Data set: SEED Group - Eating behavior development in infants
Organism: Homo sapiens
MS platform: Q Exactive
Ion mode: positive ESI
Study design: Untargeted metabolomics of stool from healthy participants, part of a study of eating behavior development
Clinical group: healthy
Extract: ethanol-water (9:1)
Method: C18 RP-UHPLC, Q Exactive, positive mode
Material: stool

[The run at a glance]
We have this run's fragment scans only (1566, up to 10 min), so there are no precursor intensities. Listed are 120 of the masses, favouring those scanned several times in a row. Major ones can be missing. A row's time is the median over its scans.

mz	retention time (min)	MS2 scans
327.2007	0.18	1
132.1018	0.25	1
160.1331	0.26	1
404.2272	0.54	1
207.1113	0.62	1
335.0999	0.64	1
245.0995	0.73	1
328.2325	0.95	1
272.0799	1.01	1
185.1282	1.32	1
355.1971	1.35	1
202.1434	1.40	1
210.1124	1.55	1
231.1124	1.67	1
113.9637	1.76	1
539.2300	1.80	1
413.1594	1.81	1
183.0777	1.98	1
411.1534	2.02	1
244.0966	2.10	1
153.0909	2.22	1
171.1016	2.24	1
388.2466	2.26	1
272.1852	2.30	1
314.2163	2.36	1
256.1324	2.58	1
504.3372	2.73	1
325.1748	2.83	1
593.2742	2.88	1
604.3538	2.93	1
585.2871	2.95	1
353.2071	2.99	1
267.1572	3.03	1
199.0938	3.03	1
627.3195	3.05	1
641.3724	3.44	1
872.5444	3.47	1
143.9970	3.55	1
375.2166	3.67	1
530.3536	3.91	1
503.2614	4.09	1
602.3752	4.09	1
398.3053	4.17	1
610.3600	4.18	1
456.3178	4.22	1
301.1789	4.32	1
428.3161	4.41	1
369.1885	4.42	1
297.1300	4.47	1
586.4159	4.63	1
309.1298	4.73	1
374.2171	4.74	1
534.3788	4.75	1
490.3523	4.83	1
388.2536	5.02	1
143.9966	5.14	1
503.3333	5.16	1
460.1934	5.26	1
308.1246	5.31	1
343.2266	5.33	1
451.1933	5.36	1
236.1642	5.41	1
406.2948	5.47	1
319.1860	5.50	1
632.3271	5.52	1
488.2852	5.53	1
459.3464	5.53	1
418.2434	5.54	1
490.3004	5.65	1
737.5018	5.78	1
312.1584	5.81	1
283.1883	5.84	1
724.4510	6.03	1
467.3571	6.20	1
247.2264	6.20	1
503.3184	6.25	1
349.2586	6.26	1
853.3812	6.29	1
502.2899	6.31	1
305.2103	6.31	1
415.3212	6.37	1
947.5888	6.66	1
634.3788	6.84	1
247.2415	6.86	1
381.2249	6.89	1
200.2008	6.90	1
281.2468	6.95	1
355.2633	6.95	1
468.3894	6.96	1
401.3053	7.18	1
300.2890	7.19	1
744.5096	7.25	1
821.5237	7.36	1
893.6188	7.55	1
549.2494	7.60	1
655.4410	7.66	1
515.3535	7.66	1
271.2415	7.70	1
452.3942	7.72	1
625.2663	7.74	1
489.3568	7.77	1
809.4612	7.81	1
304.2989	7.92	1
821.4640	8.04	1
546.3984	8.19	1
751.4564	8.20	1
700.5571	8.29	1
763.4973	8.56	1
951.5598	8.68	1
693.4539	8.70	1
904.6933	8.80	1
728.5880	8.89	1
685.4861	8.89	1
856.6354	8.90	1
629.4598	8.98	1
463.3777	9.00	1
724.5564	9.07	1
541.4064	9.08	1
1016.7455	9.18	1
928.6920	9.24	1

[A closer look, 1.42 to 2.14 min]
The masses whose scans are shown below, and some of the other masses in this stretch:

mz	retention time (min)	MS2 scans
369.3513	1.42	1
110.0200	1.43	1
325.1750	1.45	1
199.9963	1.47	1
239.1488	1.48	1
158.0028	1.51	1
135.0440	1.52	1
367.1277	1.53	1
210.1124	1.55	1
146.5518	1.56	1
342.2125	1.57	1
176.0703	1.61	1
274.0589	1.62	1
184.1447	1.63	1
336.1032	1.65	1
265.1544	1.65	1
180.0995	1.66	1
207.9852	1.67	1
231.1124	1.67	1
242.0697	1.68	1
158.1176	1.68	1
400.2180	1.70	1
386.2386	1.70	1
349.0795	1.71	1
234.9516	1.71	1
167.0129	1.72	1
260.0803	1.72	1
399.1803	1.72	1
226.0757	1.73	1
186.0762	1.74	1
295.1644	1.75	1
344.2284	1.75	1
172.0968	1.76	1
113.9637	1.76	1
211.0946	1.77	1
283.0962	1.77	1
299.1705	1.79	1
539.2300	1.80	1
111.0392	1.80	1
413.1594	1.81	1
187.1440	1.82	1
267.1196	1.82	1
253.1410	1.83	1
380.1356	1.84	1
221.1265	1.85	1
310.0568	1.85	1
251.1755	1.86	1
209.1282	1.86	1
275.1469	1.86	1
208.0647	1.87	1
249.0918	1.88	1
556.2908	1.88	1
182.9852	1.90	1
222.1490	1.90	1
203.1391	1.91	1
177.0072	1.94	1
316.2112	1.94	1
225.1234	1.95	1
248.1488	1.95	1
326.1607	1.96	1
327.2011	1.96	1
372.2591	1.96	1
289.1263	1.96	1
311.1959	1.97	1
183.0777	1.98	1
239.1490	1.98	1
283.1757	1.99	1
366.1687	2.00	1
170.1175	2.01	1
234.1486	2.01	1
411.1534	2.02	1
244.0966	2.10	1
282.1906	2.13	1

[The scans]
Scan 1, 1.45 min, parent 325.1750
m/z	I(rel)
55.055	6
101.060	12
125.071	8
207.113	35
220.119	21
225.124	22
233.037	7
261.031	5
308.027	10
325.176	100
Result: Formula candidates: C16H25N2O5+, score 0.20. Low-mass fragments fit 125.071 C6H9N2O+, 101.060 C5H9O2+, 55.055 C4H7+.

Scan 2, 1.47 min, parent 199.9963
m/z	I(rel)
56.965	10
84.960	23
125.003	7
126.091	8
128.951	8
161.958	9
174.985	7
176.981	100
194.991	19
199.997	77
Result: Reads as inorganic or metal-containing ion.

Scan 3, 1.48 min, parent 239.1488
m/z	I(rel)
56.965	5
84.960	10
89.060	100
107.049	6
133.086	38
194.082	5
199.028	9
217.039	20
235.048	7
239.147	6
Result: Likely pentaethylene glycol, OCCOCCOCCOCCOCCO (C10H22O6, [M+H]+).
Candidates for C10H22O6 [M+H]+, with the chance of each: 82% pentaethylene glycol, OCCOCCOCCOCCOCCO | 18% not listed
Annotated peaks: m/z 89.060 C4H9O2+ (piece *CCOCCO) | m/z 107.049 C7H7O+ | m/z 239.147 precursor

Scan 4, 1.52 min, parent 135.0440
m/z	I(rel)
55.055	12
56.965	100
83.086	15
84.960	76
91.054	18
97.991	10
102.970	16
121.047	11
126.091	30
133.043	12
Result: Composition C8H7O2+; not identified further. Another ion of the same compound would help confirm this. Some main peaks are unassigned, so the spectrum may be mixed.

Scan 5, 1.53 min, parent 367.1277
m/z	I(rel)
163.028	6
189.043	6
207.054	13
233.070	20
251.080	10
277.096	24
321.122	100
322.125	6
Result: Formula candidates: C12H23N4O7S+, score 0.21. Neutral losses: CH2O2 to 321.122.

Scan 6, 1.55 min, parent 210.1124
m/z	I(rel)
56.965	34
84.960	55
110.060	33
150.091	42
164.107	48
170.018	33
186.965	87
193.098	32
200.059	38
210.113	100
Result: Ion C11H16NO3+, likely [M+H]+ of C11H15NO3; structure open.

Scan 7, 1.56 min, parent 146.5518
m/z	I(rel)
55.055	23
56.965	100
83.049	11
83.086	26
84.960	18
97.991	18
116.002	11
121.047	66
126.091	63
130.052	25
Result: Unassigned.

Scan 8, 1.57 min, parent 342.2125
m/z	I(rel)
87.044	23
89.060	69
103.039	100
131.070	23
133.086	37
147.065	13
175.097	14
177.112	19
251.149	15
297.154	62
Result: Tentatively CCOC(=O)COCCOCCOCCOCCOCCO or a related isomer (C14H28O8, [M+NH4]+).
Candidates for C14H28O8 [M+NH4]+, with the chance of each: 42% CCOC(=O)COCCOCCOCCOCCOCCO | 58% not listed
Annotated peaks: m/z 87.044 C4H7O2+ | m/z 89.060 C4H9O2+ | m/z 103.039 C4H7O3+ | m/z 131.070 C6H11O3+ | m/z 147.065 C6H11O4+ | m/z 175.097 C8H15O4+ | m/z 177.112 C8H17O4+ | m/z 251.149 C11H23O6+ (C3H9NO2 lost) | m/z 297.154 C12H25O8+ (C2H7N lost)

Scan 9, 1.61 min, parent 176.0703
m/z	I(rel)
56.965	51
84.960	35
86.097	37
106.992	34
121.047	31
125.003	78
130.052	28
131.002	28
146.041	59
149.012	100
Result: Best ion formula, uncertain: C10H10NO2+. Some main peaks are unassigned, so the spectrum may be mixed.

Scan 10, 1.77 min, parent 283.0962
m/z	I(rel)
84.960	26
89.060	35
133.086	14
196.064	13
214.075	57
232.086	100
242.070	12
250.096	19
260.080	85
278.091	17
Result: Low-mass fragments fit 89.060 C4H9O2+.

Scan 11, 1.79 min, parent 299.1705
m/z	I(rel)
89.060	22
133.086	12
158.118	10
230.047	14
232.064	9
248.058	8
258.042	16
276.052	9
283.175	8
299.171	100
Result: Low-mass fragments fit 158.118 C8H16NO2+, 89.060 C4H9O2+.

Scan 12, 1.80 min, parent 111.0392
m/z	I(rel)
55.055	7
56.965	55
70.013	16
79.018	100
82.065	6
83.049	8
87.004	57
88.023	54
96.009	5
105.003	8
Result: Unknown.

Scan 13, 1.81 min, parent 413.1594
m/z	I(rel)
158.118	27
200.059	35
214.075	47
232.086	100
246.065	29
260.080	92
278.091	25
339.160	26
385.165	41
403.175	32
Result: Neutral losses: CO to 385.165, C2H2O3 to 339.160. Low-mass fragments fit 158.118 C8H16NO2+.

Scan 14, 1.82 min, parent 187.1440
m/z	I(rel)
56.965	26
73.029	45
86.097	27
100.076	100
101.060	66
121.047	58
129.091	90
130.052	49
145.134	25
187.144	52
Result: Ion C9H19N2O2+, likely [M+H]+ of C9H18N2O2; structure open.
Annotated peaks: m/z 73.029 C3H5O2+ | m/z 86.097 C5H12N+ | m/z 100.076 C5H10NO+ (C4H9NO lost) | m/z 101.060 C5H9O2+ (C4H10N2 lost) | m/z 129.091 C7H13O2+ (C2H6N2 lost) | m/z 145.134 C7H17N2O+ (C2H2O lost) | m/z 187.144 precursor

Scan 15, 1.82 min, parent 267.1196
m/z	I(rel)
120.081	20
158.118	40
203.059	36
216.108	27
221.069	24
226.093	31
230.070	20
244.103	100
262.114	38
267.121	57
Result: No confident match or formula.

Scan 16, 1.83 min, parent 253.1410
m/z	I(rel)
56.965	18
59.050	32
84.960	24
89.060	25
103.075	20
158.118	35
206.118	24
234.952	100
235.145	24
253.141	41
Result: Low-mass fragments fit 158.118 C8H16NO2+, 89.060 C4H9O2+, 59.050 C3H7O+.

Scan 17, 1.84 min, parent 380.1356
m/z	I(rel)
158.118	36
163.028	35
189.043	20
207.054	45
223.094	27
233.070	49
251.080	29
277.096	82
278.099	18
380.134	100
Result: Low-mass fragments fit 158.118 C8H16NO2+.

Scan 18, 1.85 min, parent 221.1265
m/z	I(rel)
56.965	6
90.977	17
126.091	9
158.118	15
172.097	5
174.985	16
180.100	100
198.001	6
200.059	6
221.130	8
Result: Low-mass fragments fit 158.118 C8H16NO2+, 126.091 C7H12NO+.

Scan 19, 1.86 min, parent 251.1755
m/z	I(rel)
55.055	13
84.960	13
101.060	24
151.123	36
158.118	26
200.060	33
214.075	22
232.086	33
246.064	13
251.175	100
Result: Best ion formula, uncertain: C14H23N2O2+.

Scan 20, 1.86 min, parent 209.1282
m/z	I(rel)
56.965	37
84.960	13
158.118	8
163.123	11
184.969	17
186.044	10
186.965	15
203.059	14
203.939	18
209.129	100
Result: Best ion formula, uncertain: C11H17N2O2+. Some main peaks are unassigned, so the spectrum may be mixed.

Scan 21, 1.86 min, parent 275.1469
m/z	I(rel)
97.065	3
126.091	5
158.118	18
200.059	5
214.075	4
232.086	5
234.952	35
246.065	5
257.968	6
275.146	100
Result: Composition C11H24NaO6+; not identified further. Another ion of the same compound would help confirm this.

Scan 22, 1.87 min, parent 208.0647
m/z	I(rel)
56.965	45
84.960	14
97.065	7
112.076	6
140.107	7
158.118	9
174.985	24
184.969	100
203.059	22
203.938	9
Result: Low-mass fragments fit 112.076 C6H10NO+, 97.065 C6H9O+.

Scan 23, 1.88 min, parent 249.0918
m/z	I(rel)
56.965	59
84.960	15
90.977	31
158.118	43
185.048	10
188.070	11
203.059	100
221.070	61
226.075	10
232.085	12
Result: Low-mass fragments fit 158.118 C8H16NO2+.

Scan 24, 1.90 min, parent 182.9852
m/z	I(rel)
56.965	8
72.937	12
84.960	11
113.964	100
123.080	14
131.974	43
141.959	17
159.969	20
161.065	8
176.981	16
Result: Reads as inorganic or metal-containing ion.

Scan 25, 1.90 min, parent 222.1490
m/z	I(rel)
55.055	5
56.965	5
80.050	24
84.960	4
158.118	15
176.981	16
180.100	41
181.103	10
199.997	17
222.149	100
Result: Best ion formula, uncertain: C13H20NO2+.

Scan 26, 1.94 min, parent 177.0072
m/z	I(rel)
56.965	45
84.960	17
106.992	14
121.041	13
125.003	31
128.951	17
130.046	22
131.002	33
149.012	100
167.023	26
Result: Likely calcium adduct ion: CaC4H9O5+.

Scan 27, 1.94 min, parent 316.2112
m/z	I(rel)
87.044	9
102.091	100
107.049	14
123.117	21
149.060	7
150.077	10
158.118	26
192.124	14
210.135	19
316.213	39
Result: Ion C16H30NO5+, likely [M+H]+ of C16H29NO5; structure open. A better scan would help confirm this.
Candidates for C16H29NO5 [M+H]+, with the chance of each: 44% COC(=O)CCC(=O)OCCN1C(C)(C)CC(O)CC1(C)C | 5% C=C(CC(=O)OC)OOCCN1C(C)(C)CC(O)CC1(C)C | 3% COC(=O)CCC(=O)OCCN1C(C)(C)CCC(O)C1(C)C | 48% not listed
Annotated peaks: m/z 87.044 C4H7O2+ | m/z 102.091 C5H12NO+ | m/z 107.049 C7H7O+ | m/z 123.117 C9H15+ | m/z 149.060 C9H9O2+ | m/z 158.118 C8H16NO2+ | m/z 316.213 precursor

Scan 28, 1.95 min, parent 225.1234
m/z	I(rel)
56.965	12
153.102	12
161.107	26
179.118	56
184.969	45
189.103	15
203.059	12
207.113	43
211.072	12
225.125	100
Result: Ion C11H17N2O3+, likely [M+H]+ of C11H16N2O3; structure open.
Annotated peaks: m/z 153.102 C8H13N2O+ (C3H4O2 lost) | m/z 161.107 C10H13N2+ (CH2O2 + H2O lost) | m/z 179.118 C10H15N2O+ (CH2O2 lost) | m/z 189.103 C11H13N2O+ (2 H2O lost) | m/z 207.113 C11H15N2O2+ (H2O lost) | m/z 225.125 precursor

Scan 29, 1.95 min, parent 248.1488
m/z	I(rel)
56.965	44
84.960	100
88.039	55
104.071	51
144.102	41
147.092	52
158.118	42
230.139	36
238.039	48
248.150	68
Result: Best ion formula, uncertain: C11H22NO5+. A better scan would help confirm this.

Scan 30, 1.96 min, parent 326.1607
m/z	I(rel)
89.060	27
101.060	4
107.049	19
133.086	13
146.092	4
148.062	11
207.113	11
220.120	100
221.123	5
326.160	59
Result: Low-mass fragments fit 107.049 C7H7O+, 89.060 C4H9O2+.

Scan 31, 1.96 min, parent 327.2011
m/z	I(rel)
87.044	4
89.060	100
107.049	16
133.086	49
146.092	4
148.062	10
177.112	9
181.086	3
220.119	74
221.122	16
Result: Tentatively heptaethylene glycol, OCCOCCOCCOCCOCCOCCOCCO (C14H30O8, [M+H]+).
Candidates for C14H30O8 [M+H]+, with the chance of each: 68% heptaethylene glycol, OCCOCCOCCOCCOCCOCCOCCO | 32% not listed
Annotated peaks: m/z 89.060 C4H9O2+ | m/z 107.049 C7H7O+ | m/z 177.112 C8H17O4+

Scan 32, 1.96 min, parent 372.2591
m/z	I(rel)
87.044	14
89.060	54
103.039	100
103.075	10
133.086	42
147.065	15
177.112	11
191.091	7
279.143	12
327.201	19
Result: Ion C16H38NO8+, likely [M+NH4]+ of C16H34O8; structure open.
Candidates for C16H34O8 [M+NH4]+, with the chance of each: 13% CCOCCOCCOCCOCCOCCOCCOCCO | 87% not listed
Annotated peaks: m/z 87.044 C4H7O2+ | m/z 89.060 C4H9O2+ | m/z 103.039 C4H7O3+ | m/z 103.075 C5H11O2+ | m/z 147.065 C6H11O4+ | m/z 177.112 C8H17O4+ | m/z 191.091 C8H15O5+ | m/z 327.201 C14H31O8+ (C2H7N lost)

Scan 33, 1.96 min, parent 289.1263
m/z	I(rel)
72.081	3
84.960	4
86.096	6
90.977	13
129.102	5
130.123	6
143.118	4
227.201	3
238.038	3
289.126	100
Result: Low-mass fragments fit 143.118 C7H15N2O+, 129.102 C6H13N2O+, 86.096 C5H12N+, 72.081 C4H10N+.

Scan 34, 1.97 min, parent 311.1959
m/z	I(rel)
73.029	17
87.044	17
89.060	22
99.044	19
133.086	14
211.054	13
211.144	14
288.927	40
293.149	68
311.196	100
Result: Best ion formula, uncertain: C16H27N2O4+. A better scan would help confirm this.
Annotated peaks: m/z 73.029 C3H5O2+ | m/z 87.044 C4H7O2+ | m/z 99.044 C5H7O2+ | m/z 211.144 C11H19N2O2+ | m/z 311.196 precursor

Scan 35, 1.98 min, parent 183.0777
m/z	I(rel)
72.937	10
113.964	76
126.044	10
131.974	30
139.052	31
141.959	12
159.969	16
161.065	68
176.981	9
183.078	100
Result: Best ion formula, uncertain: C6H16O4P+. The call may need more than this one scan. Some main peaks are unassigned, so the spectrum may be mixed.

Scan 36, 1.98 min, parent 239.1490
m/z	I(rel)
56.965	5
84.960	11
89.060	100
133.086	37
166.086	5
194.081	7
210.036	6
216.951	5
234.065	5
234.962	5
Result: Likely pentaethylene glycol, OCCOCCOCCOCCOCCO (C10H22O6, [M+H]+).
Candidates for C10H22O6 [M+H]+, with the chance of each: 84% pentaethylene glycol, OCCOCCOCCOCCOCCO | 16% not listed
Annotated peaks: m/z 89.060 C4H9O2+ (piece *CCOCCO)

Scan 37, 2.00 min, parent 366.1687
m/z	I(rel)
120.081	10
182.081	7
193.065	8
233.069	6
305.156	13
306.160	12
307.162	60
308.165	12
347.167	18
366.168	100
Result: Low-mass fragments fit 120.081 C8H10N+.

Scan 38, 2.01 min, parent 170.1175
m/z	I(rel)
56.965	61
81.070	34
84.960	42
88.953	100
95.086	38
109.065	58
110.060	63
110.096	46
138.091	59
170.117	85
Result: Ion C9H16NO2+, likely [M+H]+ of C9H15NO2; structure open.
Candidates for C9H15NO2 [M+H]+, with the chance of each: 8% Piperidione, CCC1(CC)C(=O)CCNC1=O | 4% N-butanoyl-2-methylbut-2-enamide, CC=C(C)C(=O)NC(=O)CCC | 88% not listed
Annotated peaks: m/z 81.070 C6H9+ (C3H7NO2 lost) | m/z 95.086 C7H11+ (C2H5NO2 lost) | m/z 109.065 C7H9O+ (C2H7NO lost) | m/z 110.060 C6H8NO+ (C3H8O lost) | m/z 110.096 C7H12N+ (C2H4O2 lost) | m/z 138.091 C8H12NO+ (CH4O lost) | m/z 170.117 precursor

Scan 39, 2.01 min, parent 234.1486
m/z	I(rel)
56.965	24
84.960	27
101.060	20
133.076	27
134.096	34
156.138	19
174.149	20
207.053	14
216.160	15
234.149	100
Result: Best ion formula, uncertain: C14H20NO2+. A better scan would help confirm this.

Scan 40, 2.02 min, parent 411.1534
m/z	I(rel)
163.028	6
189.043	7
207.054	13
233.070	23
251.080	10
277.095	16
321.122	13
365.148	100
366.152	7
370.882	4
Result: Formula candidates: C14H27N4O8S+, score 0.11. Neutral losses: CH2O2 to 365.148.

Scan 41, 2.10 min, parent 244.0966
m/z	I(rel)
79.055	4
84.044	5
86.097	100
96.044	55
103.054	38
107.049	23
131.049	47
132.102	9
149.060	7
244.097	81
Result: Best ion formula, uncertain: C14H14NO3+.
Candidates for C14H14NO3 [M]+, with the chance of each: 46% 2-(3-hydroxypyridin-1-ium-1-yl)-3-phenylpropanoate, O=C(O)C(Cc1ccccc1)[n+]1cccc(O)c1 | 54% not listed
Annotated peaks: m/z 79.055 C6H7+ | m/z 84.044 C4H6NO+ | m/z 96.044 C5H6NO+ | m/z 103.054 C8H7+ | m/z 107.049 C7H7O+ | m/z 131.049 C9H7O+ | m/z 149.060 C9H9O2+ (C5H5NO lost) | m/z 244.097 precursor

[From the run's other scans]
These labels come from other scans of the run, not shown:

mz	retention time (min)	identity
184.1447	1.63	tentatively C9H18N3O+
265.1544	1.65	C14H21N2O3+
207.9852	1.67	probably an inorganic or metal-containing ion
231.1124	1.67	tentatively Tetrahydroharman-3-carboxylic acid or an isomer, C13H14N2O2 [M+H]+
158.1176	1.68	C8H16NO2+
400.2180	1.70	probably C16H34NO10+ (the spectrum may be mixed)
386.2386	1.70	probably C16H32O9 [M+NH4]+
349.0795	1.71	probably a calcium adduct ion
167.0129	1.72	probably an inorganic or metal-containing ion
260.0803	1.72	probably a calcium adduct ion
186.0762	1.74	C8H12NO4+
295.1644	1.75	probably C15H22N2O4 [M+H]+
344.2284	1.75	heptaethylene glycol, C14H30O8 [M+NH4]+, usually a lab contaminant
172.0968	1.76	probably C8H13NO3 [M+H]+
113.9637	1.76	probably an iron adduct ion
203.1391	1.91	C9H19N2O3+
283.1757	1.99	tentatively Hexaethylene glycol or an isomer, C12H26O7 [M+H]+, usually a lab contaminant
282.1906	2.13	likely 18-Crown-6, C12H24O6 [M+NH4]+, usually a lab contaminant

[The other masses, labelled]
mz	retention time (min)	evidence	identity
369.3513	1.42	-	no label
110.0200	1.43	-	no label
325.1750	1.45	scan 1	no label
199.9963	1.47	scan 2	probably an inorganic or metal-containing ion
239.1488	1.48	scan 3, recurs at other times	likely pentaethylene glycol, C10H22O6 [M+H]+, usually a lab contaminant (perhaps background, or a peak's tail)
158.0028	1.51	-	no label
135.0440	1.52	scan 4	probably C8H7O2+ (the spectrum may be mixed)
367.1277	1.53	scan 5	no label
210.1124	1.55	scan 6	probably C11H15NO3 [M+H]+
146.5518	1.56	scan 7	no label
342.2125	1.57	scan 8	tentatively CCOC(=O)COCCOCCOCCOCCOCCO or an isomer, C14H28O8 [M+NH4]+, usually a lab contaminant
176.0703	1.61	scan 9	tentatively C10H10NO2+ (the spectrum may be mixed)
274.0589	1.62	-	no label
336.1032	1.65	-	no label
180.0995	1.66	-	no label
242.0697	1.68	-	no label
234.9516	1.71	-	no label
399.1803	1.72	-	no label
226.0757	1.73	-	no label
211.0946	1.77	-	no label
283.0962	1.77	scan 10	no label
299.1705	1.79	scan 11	no label
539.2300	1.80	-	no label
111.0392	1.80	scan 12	no label
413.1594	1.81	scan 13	no label
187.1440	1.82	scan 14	probably C9H18N2O2 [M+H]+
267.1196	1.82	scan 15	no label
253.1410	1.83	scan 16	no label
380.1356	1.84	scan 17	no label
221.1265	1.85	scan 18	no label
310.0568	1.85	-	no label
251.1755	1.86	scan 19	tentatively C14H23N2O2+
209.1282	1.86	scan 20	tentatively C11H17N2O2+ (the spectrum may be mixed)
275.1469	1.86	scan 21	probably C11H24NaO6+
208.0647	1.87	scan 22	no label
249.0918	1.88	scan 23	no label
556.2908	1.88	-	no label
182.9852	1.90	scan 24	probably an inorganic or metal-containing ion
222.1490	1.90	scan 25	tentatively C13H20NO2+
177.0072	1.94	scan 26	probably a calcium adduct ion
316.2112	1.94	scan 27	probably C16H29NO5 [M+H]+
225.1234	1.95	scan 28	probably C11H16N2O3 [M+H]+
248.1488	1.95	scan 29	tentatively C11H22NO5+
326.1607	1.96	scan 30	no label
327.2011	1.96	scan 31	tentatively heptaethylene glycol, C14H30O8 [M+H]+, usually a lab contaminant
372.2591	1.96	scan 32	probably C16H34O8 [M+NH4]+
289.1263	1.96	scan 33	no label
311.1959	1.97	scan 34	tentatively C16H27N2O4+
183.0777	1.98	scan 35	tentatively C6H16O4P+ (the spectrum may be mixed)
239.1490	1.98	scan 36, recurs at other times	likely pentaethylene glycol, C10H22O6 [M+H]+, usually a lab contaminant (perhaps background, or a peak's tail)
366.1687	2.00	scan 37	no label
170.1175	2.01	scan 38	probably C9H15NO2 [M+H]+
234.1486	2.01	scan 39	tentatively C14H20NO2+
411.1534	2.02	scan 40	no label
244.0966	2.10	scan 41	tentatively C14H14NO3+